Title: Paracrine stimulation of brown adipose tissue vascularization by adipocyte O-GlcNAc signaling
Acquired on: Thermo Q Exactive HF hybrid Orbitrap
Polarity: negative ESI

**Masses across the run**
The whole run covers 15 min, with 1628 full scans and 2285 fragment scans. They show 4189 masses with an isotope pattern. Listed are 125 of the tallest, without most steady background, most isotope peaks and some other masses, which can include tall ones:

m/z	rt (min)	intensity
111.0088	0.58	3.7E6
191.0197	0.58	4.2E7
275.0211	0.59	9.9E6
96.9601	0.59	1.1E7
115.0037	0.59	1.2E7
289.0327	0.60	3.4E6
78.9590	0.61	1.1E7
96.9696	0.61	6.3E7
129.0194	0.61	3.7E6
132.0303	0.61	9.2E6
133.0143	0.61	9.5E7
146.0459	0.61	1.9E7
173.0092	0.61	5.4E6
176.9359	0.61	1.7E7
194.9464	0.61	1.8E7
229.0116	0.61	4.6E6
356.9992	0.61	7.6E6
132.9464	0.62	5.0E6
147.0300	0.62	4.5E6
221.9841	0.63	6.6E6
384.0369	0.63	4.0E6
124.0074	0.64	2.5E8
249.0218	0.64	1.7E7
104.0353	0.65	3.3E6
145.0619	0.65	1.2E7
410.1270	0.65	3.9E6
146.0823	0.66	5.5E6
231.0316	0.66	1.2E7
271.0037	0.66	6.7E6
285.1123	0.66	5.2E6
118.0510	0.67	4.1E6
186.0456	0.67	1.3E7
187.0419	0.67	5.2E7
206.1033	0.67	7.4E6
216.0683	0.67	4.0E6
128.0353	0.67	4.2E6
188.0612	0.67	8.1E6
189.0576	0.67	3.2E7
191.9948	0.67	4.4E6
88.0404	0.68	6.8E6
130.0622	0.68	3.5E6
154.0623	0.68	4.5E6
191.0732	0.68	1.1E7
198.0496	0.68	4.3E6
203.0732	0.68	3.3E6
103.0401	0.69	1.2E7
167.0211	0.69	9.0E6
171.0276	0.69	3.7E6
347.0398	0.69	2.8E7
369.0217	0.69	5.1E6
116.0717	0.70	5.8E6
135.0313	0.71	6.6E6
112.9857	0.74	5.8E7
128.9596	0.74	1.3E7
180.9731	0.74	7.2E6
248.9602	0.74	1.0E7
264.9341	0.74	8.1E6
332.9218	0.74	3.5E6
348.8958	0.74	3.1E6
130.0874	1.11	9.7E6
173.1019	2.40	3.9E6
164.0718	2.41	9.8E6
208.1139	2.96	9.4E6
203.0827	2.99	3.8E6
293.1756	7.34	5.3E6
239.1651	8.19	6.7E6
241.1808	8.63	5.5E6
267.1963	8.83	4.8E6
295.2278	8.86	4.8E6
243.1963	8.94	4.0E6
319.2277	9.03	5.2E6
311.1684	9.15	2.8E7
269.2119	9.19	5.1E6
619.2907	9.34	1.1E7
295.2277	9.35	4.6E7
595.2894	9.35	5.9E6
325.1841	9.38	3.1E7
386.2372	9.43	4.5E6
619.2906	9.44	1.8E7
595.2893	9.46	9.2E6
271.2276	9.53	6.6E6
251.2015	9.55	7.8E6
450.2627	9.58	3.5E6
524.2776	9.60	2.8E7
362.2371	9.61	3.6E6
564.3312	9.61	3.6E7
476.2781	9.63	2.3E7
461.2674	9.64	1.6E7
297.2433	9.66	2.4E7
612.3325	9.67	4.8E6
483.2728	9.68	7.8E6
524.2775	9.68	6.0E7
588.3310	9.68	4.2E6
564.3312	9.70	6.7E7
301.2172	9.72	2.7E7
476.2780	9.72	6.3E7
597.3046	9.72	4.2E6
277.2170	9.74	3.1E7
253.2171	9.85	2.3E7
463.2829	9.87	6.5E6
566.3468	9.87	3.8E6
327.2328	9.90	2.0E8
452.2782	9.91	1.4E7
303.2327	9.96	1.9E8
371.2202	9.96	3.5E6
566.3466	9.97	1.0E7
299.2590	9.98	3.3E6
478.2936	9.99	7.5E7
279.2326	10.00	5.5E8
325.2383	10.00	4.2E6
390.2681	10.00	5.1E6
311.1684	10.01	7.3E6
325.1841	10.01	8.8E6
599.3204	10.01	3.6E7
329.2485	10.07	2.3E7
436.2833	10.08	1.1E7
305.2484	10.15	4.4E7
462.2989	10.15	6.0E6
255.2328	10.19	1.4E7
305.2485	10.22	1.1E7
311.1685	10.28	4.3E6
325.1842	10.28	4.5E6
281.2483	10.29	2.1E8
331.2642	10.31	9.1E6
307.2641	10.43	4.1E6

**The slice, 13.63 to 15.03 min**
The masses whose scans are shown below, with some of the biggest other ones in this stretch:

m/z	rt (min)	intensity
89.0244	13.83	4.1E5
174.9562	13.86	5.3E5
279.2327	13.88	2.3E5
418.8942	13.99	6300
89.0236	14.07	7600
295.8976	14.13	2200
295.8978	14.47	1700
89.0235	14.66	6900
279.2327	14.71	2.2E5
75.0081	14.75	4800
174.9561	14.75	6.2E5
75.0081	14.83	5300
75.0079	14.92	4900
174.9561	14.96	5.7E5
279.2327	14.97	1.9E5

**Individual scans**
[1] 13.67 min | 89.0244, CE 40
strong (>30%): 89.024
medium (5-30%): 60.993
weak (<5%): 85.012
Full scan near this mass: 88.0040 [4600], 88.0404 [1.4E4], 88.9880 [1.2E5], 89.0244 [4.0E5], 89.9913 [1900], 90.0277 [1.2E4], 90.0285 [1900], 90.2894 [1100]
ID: [M-H]- of C3H6O3; a weak lead is Dihydroxyacetone, O=C(CO)CO or something close to it. Likely class: Organooxygen compounds. This scan alone may not settle the call.
Peak formulas, by exact mass:
- 89.024: C3H5O3- precursor
- 60.993: CHO3- (C2H4 lost)
Chance of each structure for C3H6O3 [M-H]-:
- Dihydroxyacetone, O=C(CO)CO, p=0.44
- 3-methyloxirane-2,2-diol, CC1OC1(O)O, p=0.08
- Lactic acid, CC(O)C(=O)O, p=0.04
- none of these, p=0.44

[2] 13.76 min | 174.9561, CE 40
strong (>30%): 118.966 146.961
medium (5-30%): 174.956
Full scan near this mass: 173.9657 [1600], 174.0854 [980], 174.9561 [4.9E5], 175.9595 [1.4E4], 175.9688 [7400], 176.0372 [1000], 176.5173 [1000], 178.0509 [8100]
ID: Likely inorganic or metal-containing ion. This scan alone may not settle the call.

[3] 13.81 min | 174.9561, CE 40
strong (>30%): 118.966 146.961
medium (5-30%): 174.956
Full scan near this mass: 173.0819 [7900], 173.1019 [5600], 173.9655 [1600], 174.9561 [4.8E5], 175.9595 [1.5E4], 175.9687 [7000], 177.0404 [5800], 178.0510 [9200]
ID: Likely inorganic or metal-containing ion. This scan alone may not settle the call.

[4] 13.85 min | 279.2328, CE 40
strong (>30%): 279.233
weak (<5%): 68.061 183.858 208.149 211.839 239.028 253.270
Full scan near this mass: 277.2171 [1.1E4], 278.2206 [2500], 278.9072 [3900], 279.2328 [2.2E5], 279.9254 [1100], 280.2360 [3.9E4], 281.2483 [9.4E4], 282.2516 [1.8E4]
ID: Best ion formula, uncertain: C18H31O2-.

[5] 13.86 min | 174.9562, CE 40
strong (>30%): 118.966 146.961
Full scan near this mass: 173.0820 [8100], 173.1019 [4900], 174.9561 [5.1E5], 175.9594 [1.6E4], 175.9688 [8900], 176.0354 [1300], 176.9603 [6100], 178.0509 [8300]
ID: Likely inorganic or metal-containing ion.

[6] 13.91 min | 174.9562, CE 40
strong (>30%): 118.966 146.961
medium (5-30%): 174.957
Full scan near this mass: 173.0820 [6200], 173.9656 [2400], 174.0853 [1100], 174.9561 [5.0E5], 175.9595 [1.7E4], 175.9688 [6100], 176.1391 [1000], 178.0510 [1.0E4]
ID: Likely inorganic or metal-containing ion.

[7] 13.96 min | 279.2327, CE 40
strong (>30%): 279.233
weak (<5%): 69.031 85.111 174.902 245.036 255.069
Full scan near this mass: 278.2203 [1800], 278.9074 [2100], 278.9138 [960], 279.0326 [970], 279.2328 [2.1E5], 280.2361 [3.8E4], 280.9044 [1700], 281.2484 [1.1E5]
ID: Best ion formula, uncertain: C18H31O2-.

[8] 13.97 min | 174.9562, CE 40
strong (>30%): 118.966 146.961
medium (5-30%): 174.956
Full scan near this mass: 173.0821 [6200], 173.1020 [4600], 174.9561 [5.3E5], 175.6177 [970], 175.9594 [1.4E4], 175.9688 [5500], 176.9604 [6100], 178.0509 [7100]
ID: Likely inorganic or metal-containing ion.

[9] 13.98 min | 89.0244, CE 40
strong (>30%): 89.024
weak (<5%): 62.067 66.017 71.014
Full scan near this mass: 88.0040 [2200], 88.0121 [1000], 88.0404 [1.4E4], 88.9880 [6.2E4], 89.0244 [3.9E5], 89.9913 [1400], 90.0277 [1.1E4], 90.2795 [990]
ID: C3H5O3-; most likely C3H6O3 as [M-H]-. No structure assigned.

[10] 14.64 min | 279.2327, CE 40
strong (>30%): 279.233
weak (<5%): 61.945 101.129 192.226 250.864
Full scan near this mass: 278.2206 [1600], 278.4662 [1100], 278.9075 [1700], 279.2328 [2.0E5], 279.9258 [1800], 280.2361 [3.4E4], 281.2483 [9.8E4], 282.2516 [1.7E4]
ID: Best ion formula, uncertain: C18H31O2-.

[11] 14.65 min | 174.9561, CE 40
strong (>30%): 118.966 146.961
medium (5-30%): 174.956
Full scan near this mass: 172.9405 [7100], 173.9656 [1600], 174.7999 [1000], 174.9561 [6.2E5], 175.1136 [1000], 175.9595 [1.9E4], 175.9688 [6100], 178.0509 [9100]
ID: Likely inorganic or metal-containing ion.

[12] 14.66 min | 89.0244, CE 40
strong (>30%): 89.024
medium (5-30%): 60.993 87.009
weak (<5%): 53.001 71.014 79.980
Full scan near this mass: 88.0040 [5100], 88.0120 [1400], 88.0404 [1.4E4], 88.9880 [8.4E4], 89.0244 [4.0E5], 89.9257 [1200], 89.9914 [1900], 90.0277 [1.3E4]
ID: [M-H]- of C3H6O3; a weak lead is Dihydroxyacetone, O=C(CO)CO or something close to it. Likely class: Organooxygen compounds.
Peak formulas, by exact mass:
- 89.024: C3H5O3- precursor
- 71.014: C3H3O2- (H2O lost)
- 60.993: CHO3- (C2H4 lost)
Chance of each structure for C3H6O3 [M-H]-:
- Dihydroxyacetone, O=C(CO)CO, p=0.48
- Lactic acid, CC(O)C(=O)O, p=0.09
- Glyceraldehyde, O=CC(O)CO, p=0.07
- none of these, p=0.36

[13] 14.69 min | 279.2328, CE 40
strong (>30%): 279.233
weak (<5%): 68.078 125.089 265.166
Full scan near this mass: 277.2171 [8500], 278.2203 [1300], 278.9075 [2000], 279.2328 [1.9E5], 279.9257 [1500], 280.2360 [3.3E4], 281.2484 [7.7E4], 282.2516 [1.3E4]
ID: Best ion formula, uncertain: C18H31O2-.

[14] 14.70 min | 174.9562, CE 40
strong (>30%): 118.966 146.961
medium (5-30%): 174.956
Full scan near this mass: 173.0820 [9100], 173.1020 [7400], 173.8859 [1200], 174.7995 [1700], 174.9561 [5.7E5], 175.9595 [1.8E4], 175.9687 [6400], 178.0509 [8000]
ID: Likely inorganic or metal-containing ion.

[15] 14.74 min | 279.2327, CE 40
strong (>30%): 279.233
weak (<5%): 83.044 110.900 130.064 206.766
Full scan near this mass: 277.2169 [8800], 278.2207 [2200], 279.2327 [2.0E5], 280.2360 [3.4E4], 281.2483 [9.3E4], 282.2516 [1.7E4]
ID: Best ion formula, uncertain: C18H31O2-.

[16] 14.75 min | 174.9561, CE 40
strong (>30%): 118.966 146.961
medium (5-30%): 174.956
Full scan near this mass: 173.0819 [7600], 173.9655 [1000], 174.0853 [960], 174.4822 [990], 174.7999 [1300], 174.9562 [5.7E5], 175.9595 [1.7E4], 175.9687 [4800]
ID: Likely inorganic or metal-containing ion.

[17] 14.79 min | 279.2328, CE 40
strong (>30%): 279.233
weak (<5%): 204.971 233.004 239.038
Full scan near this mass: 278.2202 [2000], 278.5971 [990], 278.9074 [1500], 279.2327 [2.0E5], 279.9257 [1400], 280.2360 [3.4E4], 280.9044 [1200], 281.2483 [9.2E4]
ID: Best ion formula, uncertain: C18H31O2-.

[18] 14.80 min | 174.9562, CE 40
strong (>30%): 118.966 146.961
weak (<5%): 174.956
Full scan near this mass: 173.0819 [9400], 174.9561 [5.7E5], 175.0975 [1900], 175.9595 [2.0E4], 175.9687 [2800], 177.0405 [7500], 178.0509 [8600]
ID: Likely calcium adduct ion: CaC3H3O6-. This scan alone may not settle the call.

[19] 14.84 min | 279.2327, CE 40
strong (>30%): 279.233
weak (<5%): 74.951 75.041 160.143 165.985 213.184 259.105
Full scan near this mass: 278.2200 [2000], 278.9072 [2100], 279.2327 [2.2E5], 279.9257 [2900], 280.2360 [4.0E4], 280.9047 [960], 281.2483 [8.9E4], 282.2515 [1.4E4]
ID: Best ion formula, uncertain: C18H31O2-.

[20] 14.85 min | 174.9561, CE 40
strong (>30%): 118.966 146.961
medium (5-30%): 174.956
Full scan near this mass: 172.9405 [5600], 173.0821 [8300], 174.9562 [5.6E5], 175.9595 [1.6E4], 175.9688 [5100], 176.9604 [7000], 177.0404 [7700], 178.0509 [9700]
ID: Likely inorganic or metal-containing ion.

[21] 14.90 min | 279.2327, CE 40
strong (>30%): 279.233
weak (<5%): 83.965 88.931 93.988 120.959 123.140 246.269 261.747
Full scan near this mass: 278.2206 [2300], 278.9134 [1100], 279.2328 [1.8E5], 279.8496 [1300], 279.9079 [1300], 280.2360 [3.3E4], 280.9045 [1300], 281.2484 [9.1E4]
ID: Best ion formula, uncertain: C18H31O2-.

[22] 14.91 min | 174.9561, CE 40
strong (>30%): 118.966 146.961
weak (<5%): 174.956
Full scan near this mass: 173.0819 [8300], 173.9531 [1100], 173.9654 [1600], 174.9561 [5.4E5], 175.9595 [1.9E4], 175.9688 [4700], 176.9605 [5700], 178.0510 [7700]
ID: Likely inorganic or metal-containing ion.

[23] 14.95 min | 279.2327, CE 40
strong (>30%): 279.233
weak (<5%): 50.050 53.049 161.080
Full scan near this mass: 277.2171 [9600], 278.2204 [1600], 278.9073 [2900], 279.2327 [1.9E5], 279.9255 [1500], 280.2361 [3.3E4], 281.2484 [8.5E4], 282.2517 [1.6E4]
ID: Best ion formula, uncertain: C18H31O2-.

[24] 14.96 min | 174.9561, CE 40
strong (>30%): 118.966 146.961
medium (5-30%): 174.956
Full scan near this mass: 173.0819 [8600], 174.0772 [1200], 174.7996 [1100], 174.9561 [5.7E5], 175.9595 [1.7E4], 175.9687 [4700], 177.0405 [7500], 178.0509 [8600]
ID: Likely calcium adduct ion: CaC3H3O6-. This scan alone may not settle the call.

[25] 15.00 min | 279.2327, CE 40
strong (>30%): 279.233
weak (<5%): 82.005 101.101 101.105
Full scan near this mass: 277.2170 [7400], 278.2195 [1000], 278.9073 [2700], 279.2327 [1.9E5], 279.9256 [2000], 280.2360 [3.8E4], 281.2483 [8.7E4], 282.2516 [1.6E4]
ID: Best ion formula, uncertain: C18H31O2-.

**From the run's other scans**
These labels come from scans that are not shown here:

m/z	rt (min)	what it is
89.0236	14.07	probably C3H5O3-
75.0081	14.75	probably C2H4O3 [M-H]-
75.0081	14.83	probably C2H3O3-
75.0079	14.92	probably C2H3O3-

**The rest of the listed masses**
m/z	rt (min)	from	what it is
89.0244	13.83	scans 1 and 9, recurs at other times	tentatively Dihydroxyacetone or an isomer, C3H6O3 [M-H]- (perhaps background, or a peak's tail)
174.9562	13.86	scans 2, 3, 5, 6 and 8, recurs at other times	probably an inorganic or metal-containing ion (perhaps background, or a peak's tail)
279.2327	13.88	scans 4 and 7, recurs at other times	tentatively C18H31O2- (perhaps background, or a peak's tail)
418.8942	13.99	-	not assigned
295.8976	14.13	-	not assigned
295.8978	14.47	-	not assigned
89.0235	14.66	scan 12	tentatively Dihydroxyacetone or an isomer, C3H6O3 [M-H]-
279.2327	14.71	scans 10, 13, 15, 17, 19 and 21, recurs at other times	tentatively C18H31O2- (perhaps background, or a peak's tail)
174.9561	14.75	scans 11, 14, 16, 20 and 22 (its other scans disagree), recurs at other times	probably an inorganic or metal-containing ion (perhaps background, or a peak's tail)
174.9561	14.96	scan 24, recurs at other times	probably a calcium adduct ion (perhaps background, or a peak's tail)
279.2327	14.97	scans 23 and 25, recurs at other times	tentatively C18H31O2- (perhaps background, or a peak's tail)